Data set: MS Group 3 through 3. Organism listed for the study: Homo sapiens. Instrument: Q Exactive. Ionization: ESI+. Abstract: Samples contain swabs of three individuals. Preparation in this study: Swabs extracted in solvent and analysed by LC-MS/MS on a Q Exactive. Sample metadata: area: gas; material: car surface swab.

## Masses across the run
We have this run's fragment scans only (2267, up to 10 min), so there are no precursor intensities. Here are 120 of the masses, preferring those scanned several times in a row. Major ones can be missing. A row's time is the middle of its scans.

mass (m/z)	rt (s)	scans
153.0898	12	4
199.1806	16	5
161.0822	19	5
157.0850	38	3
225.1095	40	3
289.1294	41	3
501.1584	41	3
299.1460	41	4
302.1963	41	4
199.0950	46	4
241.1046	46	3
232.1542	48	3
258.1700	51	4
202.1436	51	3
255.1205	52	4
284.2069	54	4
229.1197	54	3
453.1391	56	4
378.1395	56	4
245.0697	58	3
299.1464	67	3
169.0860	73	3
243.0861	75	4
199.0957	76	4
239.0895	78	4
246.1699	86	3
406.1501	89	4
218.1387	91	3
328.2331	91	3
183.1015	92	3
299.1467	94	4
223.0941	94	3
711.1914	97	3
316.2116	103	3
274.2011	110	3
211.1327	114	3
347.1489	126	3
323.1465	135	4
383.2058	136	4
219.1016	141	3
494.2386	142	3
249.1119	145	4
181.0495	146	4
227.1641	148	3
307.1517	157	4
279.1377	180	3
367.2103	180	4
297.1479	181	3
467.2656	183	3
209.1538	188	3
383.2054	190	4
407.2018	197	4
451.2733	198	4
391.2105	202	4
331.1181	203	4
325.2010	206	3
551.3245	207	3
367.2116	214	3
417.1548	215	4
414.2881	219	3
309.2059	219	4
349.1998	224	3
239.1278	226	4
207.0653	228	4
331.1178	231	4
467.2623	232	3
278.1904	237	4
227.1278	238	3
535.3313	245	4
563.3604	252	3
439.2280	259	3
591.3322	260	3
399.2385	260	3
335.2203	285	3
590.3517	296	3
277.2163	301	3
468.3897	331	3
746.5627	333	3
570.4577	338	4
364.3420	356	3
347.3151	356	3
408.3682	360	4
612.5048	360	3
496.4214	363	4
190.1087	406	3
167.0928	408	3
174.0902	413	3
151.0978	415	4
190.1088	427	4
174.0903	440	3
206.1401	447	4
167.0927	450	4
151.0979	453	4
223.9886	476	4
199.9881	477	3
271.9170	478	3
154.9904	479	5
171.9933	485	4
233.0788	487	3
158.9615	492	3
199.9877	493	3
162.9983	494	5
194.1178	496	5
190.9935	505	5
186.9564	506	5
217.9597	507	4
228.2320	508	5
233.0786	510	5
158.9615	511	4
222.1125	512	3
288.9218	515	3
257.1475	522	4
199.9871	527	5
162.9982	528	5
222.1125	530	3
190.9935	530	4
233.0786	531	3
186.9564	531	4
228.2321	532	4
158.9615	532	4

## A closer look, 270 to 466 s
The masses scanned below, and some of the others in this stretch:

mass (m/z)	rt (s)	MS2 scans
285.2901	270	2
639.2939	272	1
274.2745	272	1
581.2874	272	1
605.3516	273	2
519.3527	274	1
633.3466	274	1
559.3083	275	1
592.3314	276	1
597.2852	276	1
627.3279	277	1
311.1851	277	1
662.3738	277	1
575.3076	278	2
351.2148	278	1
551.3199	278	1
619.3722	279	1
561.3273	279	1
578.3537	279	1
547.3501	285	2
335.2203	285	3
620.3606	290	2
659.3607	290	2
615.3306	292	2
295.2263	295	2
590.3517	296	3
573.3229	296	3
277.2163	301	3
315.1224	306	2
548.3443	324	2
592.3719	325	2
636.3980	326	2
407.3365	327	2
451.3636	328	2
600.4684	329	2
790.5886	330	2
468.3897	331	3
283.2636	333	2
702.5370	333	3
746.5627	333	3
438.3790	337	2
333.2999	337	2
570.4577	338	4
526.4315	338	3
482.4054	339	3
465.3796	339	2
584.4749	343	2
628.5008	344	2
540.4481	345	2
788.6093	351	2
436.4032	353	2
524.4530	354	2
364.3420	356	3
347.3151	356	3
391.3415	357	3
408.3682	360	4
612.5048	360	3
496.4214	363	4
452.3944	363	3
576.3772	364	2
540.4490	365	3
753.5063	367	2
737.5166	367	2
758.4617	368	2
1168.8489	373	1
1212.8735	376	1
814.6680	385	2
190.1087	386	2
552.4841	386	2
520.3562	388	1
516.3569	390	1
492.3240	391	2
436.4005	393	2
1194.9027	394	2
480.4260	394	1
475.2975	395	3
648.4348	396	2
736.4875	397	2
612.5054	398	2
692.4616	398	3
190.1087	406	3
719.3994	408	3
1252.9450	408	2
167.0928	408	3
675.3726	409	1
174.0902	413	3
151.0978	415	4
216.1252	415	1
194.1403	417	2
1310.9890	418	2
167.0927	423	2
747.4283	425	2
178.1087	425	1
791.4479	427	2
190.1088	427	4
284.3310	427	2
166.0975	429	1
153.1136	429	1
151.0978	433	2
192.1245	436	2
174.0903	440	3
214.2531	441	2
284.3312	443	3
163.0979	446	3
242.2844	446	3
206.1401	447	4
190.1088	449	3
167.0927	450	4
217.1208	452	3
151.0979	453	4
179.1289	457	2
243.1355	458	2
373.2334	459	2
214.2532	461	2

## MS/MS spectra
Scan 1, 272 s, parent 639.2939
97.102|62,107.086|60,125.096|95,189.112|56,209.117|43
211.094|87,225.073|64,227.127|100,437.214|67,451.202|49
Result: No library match. No formula scored well. Fragments with one fitting formula: 107.086 C8H11+, 97.102 C7H13+.

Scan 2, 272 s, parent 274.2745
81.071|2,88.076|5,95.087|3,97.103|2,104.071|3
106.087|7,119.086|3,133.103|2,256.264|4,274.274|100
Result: Ion formula C16H36NO2+; adduct and structure open.

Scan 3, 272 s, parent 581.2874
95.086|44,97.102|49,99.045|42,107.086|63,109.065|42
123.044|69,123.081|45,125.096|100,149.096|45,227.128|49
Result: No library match. No formula scored well. Fragments with one fitting formula: 149.096 C10H13O+, 109.065 C7H9O+, 107.086 C8H11+, 99.045 C5H7O2+, 97.102 C7H13+, 95.086 C7H11+.

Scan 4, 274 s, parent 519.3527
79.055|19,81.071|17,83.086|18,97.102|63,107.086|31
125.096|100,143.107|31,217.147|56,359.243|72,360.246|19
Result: Tentative composition C27H51O9+.
Peak assignments:
79.055 C6H7+
81.071 C6H9+
83.086 C6H11+
97.102 C7H13+
107.086 C8H11+
143.107 C8H15O2+
359.243 C19H35O6+

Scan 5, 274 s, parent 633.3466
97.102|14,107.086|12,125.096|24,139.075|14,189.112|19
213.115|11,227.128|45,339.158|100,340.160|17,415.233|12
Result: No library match. No formula scored well. Fragments with one fitting formula: 107.086 C8H11+, 97.102 C7H13+.

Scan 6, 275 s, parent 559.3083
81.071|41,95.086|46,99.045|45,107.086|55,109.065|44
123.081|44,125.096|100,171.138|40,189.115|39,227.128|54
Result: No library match. Candidate ion formulas, none certain: C32H47O6S+, score 0.19; C26H48NaO11+, score 0.12. Fragments with one fitting formula: 171.138 C10H19O2+, 109.065 C7H9O+, 107.086 C8H11+, 99.045 C5H7O2+, 95.086 C7H11+, 81.071 C6H9+.

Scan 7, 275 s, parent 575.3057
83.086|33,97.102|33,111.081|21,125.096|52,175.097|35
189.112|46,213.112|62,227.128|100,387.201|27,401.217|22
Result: Tentative composition C28H47O12+.
Peak assignments:
83.086 C6H11+
97.102 C7H13+
111.081 C7H11O+
175.097 C8H15O4+
189.112 C9H17O4+
213.112 C11H17O4+
227.128 C12H19O4+
387.201 C19H31O8+
401.217 C20H33O8+

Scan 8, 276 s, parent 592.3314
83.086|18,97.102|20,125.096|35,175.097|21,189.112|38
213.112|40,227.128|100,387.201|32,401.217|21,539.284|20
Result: Tentative composition C28H50NO12+.
Peak assignments:
83.086 C6H11+
97.102 C7H13+
175.097 C8H15O4+
189.112 C9H17O4+
213.112 C11H17O4+
227.128 C12H19O4+
387.201 C19H31O8+
401.217 C20H33O8+
539.284 C28H43O10+ loss of 2 H2O + NH3

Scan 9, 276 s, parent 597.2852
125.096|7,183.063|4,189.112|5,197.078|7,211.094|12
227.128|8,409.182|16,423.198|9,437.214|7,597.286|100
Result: Tentative composition C28H46NaO12+.
Peak assignments:
183.063 C7H12NaO4+
189.112 C9H17O4+
197.078 C8H14NaO4+
211.094 C9H16NaO4+
227.128 C12H19O4+
409.182 C19H30NaO8+
423.198 C20H32NaO8+
437.214 C21H34NaO8+
597.286 precursor

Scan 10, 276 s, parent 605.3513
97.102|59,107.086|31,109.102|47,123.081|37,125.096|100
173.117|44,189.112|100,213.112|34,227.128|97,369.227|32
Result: Tentative composition C30H53O12+. Confidence 0.51.
Peak assignments:
97.102 C7H13+
107.086 C8H11+
109.102 C8H13+
173.117 C9H17O3+
189.112 C9H17O4+
213.112 C11H17O4+
227.128 C12H19O4+
369.227 C20H33O6+

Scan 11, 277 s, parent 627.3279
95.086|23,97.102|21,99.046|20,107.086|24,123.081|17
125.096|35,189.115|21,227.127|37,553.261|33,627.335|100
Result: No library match. No formula scored well. Fragments with one fitting formula: 107.086 C8H11+, 97.102 C7H13+, 95.086 C7H11+.

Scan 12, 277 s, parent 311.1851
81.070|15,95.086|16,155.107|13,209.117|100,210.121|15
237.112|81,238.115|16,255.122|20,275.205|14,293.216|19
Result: C17H27O5+; most likely C17H26O5 as [M+H]+. No structure assigned. Confidence 0.89.
Peak assignments:
81.070 C6H9+
95.086 C7H11+
155.107 C9H15O2+
209.117 C12H17O3+
237.112 C13H17O4+ loss of C4H10O
255.122 C13H19O5+ loss of C4H8

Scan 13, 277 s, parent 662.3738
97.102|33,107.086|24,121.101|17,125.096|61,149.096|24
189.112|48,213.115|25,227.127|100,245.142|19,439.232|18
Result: Tentative composition C32H56NO13+. A better scan would help confirm this. Confidence 0.73.
Peak assignments:
97.102 C7H13+
107.086 C8H11+
121.101 C9H13+
149.096 C10H13O+
189.112 C9H17O4+
213.115 C14H15NO+•
227.127 C12H19O4+
245.142 C15H19NO2+•
439.232 C23H35O8+

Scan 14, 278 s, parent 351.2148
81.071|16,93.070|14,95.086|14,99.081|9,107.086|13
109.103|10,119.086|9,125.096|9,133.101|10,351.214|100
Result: Tentative composition C18H32NaO5+. Confidence 0.58.
Peak assignments:
93.070 C7H9+
95.086 C7H11+
99.081 C6H11O+
107.086 C8H11+
119.086 C9H11+
133.101 C10H13+
351.214 precursor

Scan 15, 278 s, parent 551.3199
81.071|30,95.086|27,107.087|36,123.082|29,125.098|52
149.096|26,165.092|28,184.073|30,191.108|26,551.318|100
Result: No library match. No formula scored well. Fragments with one fitting formula: 149.096 C10H13O+, 95.086 C7H11+, 81.071 C6H9+.

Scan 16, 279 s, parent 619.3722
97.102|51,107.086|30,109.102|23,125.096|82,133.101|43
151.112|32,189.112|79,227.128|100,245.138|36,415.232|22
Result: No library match. Candidate ion formulas, none certain: C30H56N2O9P+, score 0.08. Fragments with one fitting formula: 151.112 C10H15O+, 133.101 C10H13+, 109.102 C8H13+, 107.086 C8H11+, 97.102 C7H13+.

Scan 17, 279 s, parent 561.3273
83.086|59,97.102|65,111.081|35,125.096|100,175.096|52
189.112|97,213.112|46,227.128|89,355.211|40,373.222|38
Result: Tentative composition C28H49O11+.
Peak assignments:
83.086 C6H11+
97.102 C7H13+
111.081 C7H11O+
175.096 C8H15O4+
189.112 C9H17O4+
213.112 C11H17O4+
227.128 C12H19O4+
355.211 C19H31O6+
373.222 C19H33O7+

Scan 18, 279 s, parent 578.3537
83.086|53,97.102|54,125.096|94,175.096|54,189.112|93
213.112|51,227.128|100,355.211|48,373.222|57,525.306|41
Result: Tentative composition C28H52NO11+.
Peak assignments:
83.086 C6H11+
97.102 C7H13+
175.096 C8H15O4+
189.112 C9H17O4+
213.112 C11H17O4+
227.128 C12H19O4+
355.211 C19H31O6+
373.222 C19H33O7+
525.306 C28H45O9+ loss of 2 H2O + NH3

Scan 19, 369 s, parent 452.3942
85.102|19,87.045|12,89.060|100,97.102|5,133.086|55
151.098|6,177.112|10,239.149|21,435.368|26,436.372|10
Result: [M+NH4]+ of C24H50O6; a weak lead is CCCCCCCCCCCCCCOCCOCCOCCOCCOCCO or something close to it. Confidence 0.54. Class: Organooxygen compounds.
Peak assignments:
85.102 C6H13+
97.102 C7H13+
239.149 C10H23O6+
435.368 C24H51O6+ loss of NH3

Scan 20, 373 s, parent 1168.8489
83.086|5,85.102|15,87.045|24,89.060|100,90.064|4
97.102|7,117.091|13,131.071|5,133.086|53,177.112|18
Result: [M+NH4]+ of C58H118O21; a weak lead is CCCCCCCCCCCCCCCCCCOCCOCCOCCOCCOCCOCCOCCOCCOCCOCCOCCOCCOCCOCCOCCOCCOCCOCCOCCOCCO or something close to it. Confidence 0.53.
Peak assignments:
83.086 C6H11+
85.102 C6H13+
87.045 C4H7O2+
89.060 C4H9O2+
97.102 C7H13+
117.091 C6H13O2+
131.071 C6H11O3+
133.086 C6H13O3+
177.112 C8H17O4+

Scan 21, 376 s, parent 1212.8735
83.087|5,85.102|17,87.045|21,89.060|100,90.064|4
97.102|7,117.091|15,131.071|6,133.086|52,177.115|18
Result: C60H126NO22+; most likely C60H122O22 as [M+NH4]+. No structure assigned. Confidence 0.81.
Ranked candidates for C60H122O22 [M+NH4]+:
0.42 CCCCCCCCCCCCCCCCCCOCCOCCOCCOCCOCCOCCOCCOCCOCCOCCOCCOCCOCCOCCOCCOCCOCCOCCOCCOCCOCCO
0.58 something else
Peak assignments:
85.102 C6H13+
87.045 C4H7O2+
89.060 C4H9O2+
97.102 C7H13+
117.091 C6H13O2+
131.071 C6H11O3+
133.086 C6H13O3+
177.115 C11H15NO+•

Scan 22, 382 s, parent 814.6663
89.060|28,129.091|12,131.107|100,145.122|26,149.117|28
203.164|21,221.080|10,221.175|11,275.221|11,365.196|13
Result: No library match. No formula scored well. Fragments with one fitting formula: 149.117 C7H17O3+, 145.122 C8H17O2+, 131.107 C7H15O2+, 129.091 C7H13O2+, 89.060 C4H9O2+. Commonly read as 89.060 (polyethylene glycol unit), though other structures fit.

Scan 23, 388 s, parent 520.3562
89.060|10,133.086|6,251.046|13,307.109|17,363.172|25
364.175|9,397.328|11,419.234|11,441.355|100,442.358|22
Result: Tentative composition C30H51NO4P+.

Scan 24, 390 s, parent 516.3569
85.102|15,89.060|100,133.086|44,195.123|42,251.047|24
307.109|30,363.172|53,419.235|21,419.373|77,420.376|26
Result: [M+NH4]+ of C24H50O8S; a weak lead is CCCCCCCCCCCCCCCCOCCOCCOCCOCCOS(=O)(=O)O or something close to it. Confidence 0.61. Class: Organic sulfuric acids and derivatives.
Peak assignments:
85.102 C6H13+
89.060 C4H9O2+
133.086 C6H13O3+
195.123 C8H19O5+
419.373 C24H51O5+ loss of H3NO3S

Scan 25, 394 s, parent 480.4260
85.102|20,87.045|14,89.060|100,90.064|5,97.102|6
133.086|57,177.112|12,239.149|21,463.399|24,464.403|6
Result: [M+NH4]+ of C26H54O6; a weak lead is 2-[2-[2-[2-(2-hexadecoxyethoxy)ethoxy]ethoxy]ethoxy]ethanol, CCCCCCCCCCCCCCCCOCCOCCOCCOCCOCCO or something close to it. Confidence 0.57.
Peak assignments:
85.102 C6H13+
87.045 C4H7O2+
97.102 C7H13+
239.149 C10H23O6+
463.399 C26H55O6+ loss of NH3

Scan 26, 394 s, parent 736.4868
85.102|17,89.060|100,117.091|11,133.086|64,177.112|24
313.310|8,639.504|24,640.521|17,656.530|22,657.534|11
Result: [M+NH4]+ of C34H70O13S; a weak lead is CCCCCCCCCCCCCCCCOCCOCCOCCOCCOCCOCCOCCOCCOCCOS(=O)(=O)O or something close to it. Confidence 0.56.
Peak assignments:
85.102 C6H13+
89.060 C4H9O2+
117.091 C6H13O2+
133.086 C6H13O3+
177.112 C8H17O4+
313.310 C20H41O2+
639.504 C34H71O10+ loss of H3NO3S

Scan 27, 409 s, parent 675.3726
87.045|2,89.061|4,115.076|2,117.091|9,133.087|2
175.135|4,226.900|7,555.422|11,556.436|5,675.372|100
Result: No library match. No formula scored well. Fragments with one fitting formula: 117.091 C6H13O2+.

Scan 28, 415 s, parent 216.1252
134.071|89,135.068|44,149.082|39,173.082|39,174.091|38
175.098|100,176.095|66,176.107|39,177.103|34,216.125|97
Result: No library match. No formula scored well. Fragments with one fitting formula: 149.082 C7H9N4+, 134.071 C7H8N3+.

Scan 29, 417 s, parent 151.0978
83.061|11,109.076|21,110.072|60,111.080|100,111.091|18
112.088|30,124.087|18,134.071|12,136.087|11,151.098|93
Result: Ion formula C7H11N4+; adduct and structure open. Confidence 0.99.
Peak assignments:
83.061 C4H7N2+ loss of C3H4N2
109.076 C6H9N2+ loss of CH2N2
110.072 C5H8N3+ loss of C2H3N
111.091 C6H11N2+ loss of CN2
112.088 C5H10N3+ loss of C2HN
124.087 C6H10N3+ loss of HCN
134.071 C7H8N3+ loss of NH3
151.098 precursor

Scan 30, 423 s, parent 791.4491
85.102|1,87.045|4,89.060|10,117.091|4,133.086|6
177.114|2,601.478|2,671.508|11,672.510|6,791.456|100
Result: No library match. No formula scored well. Fragments with one fitting formula: 133.086 C6H13O3+, 117.091 C6H13O2+, 89.060 C4H9O2+, 87.045 C4H7O2+. Commonly read as 133.086 (polyethylene glycol unit), 89.060 (polyethylene glycol unit), though other structures fit.

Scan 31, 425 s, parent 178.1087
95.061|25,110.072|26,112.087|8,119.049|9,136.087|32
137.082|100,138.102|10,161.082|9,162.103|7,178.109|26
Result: Ion formula C8H12N5+; adduct and structure open. Confidence 1.00.
Peak assignments:
95.061 C5H7N2+ loss of C3H5N3
110.072 C5H8N3+ loss of C3H4N2
112.087 C5H10N3+ loss of C3H2N2
136.087 C7H10N3+ loss of CH2N2
137.082 C6H9N4+ loss of C2H3N
138.102 C7H12N3+ loss of CN2
161.082 C8H9N4+ loss of NH3
178.109 precursor

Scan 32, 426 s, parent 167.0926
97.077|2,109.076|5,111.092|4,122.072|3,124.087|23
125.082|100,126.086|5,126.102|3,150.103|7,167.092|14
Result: C7H11N4O+; most likely C7H10N4O as [M+H]+. No structure assigned. Confidence 0.95. Class: Organonitrogen compounds.
Ranked candidates for C7H10N4O [M+H]+:
0.06 CC(=O)Nc1nc(C)nc(C)n1 (in silico)
0.05 CC(=O)Nc1nnc(C)c(C)n1 (in silico)
0.04 N-[6-(methylamino)pyrimidin-4-yl]acetamide, CNc1cc(NC(C)=O)ncn1
0.85 something else
Peak assignments:
109.076 C6H9N2+ loss of CH2N2O
124.087 C6H10N3+ loss of HNCO
125.082 C5H9N4+ loss of C2H2O
167.092 precursor

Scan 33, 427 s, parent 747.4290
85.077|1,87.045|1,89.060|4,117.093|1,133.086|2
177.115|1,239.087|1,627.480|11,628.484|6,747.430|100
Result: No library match. No formula scored well. Fragments with one fitting formula: 133.086 C6H13O3+, 89.060 C4H9O2+. Commonly read as 133.086 (polyethylene glycol unit), 89.060 (polyethylene glycol unit), though other structures fit.

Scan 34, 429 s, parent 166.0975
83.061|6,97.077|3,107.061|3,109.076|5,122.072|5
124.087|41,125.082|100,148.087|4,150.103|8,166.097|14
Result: Tentative composition C8H12N3O+. The call may need more than this one scan.

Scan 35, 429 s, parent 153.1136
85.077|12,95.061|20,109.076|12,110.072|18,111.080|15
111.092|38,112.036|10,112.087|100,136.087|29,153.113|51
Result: Ion formula C7H13N4+; adduct and structure open. Confidence 1.00.
Peak assignments:
85.077 C4H9N2+ loss of C3H4N2
95.061 C5H7N2+ loss of C2H6N2
109.076 C6H9N2+ loss of CH4N2
110.072 C5H8N3+ loss of C2H5N
111.092 C6H11N2+ loss of CH2N2
112.087 C5H10N3+ loss of C2H3N
136.087 C7H10N3+ loss of NH3
153.113 precursor

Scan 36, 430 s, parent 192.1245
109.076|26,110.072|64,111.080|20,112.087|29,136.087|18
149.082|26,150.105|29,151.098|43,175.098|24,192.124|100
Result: Ion formula C9H14N5+; adduct and structure open. Confidence 0.96.
Peak assignments:
109.076 C6H9N2+ loss of C3H5N3
110.072 C5H8N3+ loss of C4H6N2
112.087 C5H10N3+ loss of C4H4N2
136.087 C7H10N3+ loss of C2H4N2
149.082 C7H9N4+ loss of C2H5N
151.098 C7H11N4+ loss of C2H3N
175.098 C9H11N4+ loss of NH3
192.124 precursor

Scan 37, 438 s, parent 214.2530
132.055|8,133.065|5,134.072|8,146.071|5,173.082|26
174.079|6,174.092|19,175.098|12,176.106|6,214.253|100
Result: Tentative composition C14H32N+.

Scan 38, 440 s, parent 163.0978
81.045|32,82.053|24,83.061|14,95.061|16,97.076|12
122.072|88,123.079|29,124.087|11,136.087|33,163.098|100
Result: Ion formula C8H11N4+; adduct and structure open. Confidence 1.00.
Peak assignments:
81.045 C4H5N2+ loss of C4H6N2
83.061 C4H7N2+ loss of C4H4N2
95.061 C5H7N2+ loss of C3H4N2
97.076 C5H9N2+ loss of C3H2N2
122.072 C6H8N3+ loss of C2H3N
124.087 C6H10N3+ loss of C2HN
136.087 C7H10N3+ loss of HCN
163.098 precursor

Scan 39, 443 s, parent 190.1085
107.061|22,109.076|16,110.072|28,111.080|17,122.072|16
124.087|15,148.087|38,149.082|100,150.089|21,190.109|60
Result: Ion formula C9H12N5+; adduct and structure open. Confidence 0.97.
Peak assignments:
107.061 C6H7N2+ loss of C3H5N3
109.076 C6H9N2+ loss of C3H3N3
110.072 C5H8N3+ loss of C4H4N2
122.072 C6H8N3+ loss of C3H4N2
124.087 C6H10N3+ loss of C3H2N2
148.087 C8H10N3+ loss of CH2N2
149.082 C7H9N4+ loss of C2H3N
150.089 C7H10N4+•
190.109 precursor

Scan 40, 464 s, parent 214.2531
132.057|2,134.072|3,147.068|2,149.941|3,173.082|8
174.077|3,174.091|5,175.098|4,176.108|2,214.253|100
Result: Tentative composition C14H32N+.

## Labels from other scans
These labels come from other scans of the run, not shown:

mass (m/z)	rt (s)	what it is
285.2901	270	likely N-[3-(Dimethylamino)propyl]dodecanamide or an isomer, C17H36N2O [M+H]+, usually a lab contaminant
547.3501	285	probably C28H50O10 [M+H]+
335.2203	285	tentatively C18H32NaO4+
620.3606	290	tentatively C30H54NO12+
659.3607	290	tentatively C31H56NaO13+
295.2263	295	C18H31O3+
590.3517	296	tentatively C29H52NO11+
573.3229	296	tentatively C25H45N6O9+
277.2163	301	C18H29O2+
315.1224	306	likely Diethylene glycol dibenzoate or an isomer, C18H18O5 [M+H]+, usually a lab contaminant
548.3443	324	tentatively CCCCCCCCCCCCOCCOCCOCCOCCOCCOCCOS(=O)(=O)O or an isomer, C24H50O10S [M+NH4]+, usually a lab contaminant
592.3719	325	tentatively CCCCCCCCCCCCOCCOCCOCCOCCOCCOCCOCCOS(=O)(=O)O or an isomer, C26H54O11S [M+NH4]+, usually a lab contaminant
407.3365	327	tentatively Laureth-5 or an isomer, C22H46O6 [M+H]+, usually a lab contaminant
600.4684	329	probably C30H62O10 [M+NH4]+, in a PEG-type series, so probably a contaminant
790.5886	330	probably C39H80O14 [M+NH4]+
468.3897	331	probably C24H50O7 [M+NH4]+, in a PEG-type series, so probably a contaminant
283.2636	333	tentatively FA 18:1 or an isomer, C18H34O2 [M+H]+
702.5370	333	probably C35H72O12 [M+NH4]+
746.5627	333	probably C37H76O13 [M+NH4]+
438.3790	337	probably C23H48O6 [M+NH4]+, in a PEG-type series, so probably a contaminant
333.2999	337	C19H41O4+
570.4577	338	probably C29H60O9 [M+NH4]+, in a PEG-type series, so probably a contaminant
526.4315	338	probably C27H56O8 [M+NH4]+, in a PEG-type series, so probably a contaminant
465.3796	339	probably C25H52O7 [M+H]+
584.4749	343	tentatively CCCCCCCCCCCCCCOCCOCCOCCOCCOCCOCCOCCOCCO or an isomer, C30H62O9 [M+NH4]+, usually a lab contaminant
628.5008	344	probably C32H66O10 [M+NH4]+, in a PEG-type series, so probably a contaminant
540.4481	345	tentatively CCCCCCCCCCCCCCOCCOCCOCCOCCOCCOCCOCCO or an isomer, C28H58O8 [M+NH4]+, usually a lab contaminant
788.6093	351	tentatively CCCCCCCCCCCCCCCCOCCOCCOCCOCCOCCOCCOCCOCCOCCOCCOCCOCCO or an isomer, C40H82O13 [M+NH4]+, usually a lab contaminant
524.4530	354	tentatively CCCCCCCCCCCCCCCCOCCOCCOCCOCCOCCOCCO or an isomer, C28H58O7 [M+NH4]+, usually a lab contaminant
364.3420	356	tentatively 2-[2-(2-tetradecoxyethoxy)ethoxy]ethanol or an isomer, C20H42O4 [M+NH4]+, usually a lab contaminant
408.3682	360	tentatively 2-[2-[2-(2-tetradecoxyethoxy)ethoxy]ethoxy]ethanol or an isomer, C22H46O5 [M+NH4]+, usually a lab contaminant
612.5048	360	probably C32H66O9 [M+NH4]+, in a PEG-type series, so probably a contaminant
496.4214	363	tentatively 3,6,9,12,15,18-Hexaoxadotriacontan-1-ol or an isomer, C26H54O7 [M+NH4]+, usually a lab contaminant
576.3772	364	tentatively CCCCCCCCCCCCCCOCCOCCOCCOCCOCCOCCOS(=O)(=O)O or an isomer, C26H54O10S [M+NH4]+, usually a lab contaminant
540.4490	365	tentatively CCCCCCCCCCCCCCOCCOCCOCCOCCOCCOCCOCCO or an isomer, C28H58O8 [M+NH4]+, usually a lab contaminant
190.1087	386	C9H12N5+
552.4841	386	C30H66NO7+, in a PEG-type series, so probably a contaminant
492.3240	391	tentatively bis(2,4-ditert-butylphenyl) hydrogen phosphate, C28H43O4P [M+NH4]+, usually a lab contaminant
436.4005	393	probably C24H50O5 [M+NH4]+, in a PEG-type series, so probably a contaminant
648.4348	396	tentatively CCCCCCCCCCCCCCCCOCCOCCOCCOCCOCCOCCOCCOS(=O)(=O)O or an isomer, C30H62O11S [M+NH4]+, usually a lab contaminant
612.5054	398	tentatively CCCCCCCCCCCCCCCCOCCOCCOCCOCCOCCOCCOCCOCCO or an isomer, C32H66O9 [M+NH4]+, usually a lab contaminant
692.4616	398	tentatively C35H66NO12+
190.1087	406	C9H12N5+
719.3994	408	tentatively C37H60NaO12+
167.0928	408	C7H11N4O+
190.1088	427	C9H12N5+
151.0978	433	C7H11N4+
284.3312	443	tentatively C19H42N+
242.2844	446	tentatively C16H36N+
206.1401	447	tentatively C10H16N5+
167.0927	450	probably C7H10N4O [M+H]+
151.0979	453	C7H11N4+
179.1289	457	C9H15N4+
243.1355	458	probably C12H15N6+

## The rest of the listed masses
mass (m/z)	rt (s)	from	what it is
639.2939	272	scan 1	unlabelled
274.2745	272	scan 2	probably C16H36NO2+
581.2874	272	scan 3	unlabelled
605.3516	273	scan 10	tentatively C30H53O12+
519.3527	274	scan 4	tentatively C27H51O9+
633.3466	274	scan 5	unlabelled
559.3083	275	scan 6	unlabelled
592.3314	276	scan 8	tentatively C28H50NO12+
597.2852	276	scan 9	tentatively C28H46NaO12+
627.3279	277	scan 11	unlabelled
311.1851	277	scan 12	probably C17H26O5 [M+H]+
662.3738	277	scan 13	tentatively C32H56NO13+
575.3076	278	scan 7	tentatively C28H47O12+
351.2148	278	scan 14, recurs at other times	tentatively C18H32NaO5+ (perhaps background, or a peak's tail)
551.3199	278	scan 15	unlabelled
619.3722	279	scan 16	unlabelled
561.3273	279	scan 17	tentatively C28H49O11+
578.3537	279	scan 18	tentatively C28H52NO11+
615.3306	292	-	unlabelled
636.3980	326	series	probably a PEG-type polymer or detergent, one of a series with steps of C2H4O
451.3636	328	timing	probably [M+H]+ of the molecule that gives 468.3897 (C24H50O7), in a PEG-type series, so probably a contaminant
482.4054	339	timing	probably [M+NH4]+ of the molecule that gives 465.3796 (C25H52O7)
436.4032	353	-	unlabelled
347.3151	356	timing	probably [M+H]+ of the molecule that gives 364.3420 (tentatively 2-[2-(2-tetradecoxyethoxy)ethoxy]ethanol or an isomer), usually a lab contaminant
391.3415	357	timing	probably [M+H]+ of the molecule that gives 408.3682 (C22H46O5), usually a lab contaminant
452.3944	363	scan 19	tentatively CCCCCCCCCCCCCCOCCOCCOCCOCCOCCO or an isomer, C24H50O6 [M+NH4]+, usually a lab contaminant
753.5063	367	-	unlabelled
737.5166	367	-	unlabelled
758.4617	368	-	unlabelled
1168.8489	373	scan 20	tentatively CCCCCCCCCCCCCCCCCCOCCOCCOCCOCCOCCOCCOCCOCCOCCOCCOCCOCCOCCOCCOCCOCCOCCOCCOCCOCCO or an isomer, C58H118O21 [M+NH4]+, usually a lab contaminant
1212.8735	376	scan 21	probably C60H122O22 [M+NH4]+
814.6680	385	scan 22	unlabelled
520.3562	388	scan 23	tentatively C30H51NO4P+
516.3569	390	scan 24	tentatively CCCCCCCCCCCCCCCCOCCOCCOCCOCCOS(=O)(=O)O or an isomer, C24H50O8S [M+NH4]+, usually a lab contaminant
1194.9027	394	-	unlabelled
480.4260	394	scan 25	tentatively 2-[2-[2-[2-(2-hexadecoxyethoxy)ethoxy]ethoxy]ethoxy]ethanol or an isomer, C26H54O6 [M+NH4]+, usually a lab contaminant
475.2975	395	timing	probably [M+H]+ of the molecule that gives 492.3240 (C28H43O4P), usually a lab contaminant
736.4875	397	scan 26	tentatively CCCCCCCCCCCCCCCCOCCOCCOCCOCCOCCOCCOCCOCCOCCOS(=O)(=O)O or an isomer, C34H70O13S [M+NH4]+, usually a lab contaminant
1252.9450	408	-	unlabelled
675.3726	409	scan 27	unlabelled
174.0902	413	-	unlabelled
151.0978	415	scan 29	C7H11N4+
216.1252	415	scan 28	unlabelled
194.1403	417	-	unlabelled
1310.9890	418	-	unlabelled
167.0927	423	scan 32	probably C7H10N4O [M+H]+
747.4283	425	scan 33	unlabelled
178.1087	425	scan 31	C8H12N5+
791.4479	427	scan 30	unlabelled
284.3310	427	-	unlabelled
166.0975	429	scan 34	tentatively C8H12N3O+
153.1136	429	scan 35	C7H13N4+
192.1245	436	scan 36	C9H14N5+
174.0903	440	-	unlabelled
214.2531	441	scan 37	tentatively C14H32N+
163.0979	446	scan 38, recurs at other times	C8H11N4+ (perhaps background, or a peak's tail)
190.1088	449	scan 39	C9H12N5+
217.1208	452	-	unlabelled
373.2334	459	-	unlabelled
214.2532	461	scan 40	tentatively C14H32N+

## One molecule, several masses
- At 331 s, 2 masses probably come from one molecule, C24H50O7, in a PEG-type series, so probably a contaminant: 468.3897 [M+NH4]+ and 451.3636 [M+H]+.
- At 339 s, 2 masses probably come from one molecule, C25H52O7: 465.3796 [M+H]+ and 482.4054 [M+NH4]+.
- At 356 s, 2 masses probably come from one molecule, tentatively 2-[2-(2-tetradecoxyethoxy)ethoxy]ethanol or an isomer (C20H42O4), usually a lab contaminant: 364.3420 [M+NH4]+ and 347.3151 [M+H]+.
- At 360 s, 2 masses probably come from one molecule, tentatively 2-[2-[2-(2-tetradecoxyethoxy)ethoxy]ethoxy]ethanol or an isomer (C22H46O5), usually a lab contaminant: 408.3682 [M+NH4]+ and 391.3415 [M+H]+.
- At 391 s, 2 masses probably come from one molecule, tentatively bis(2,4-ditert-butylphenyl) hydrogen phosphate (C28H43O4P), usually a lab contaminant: 492.3240 [M+NH4]+ and 475.2975 [M+H]+.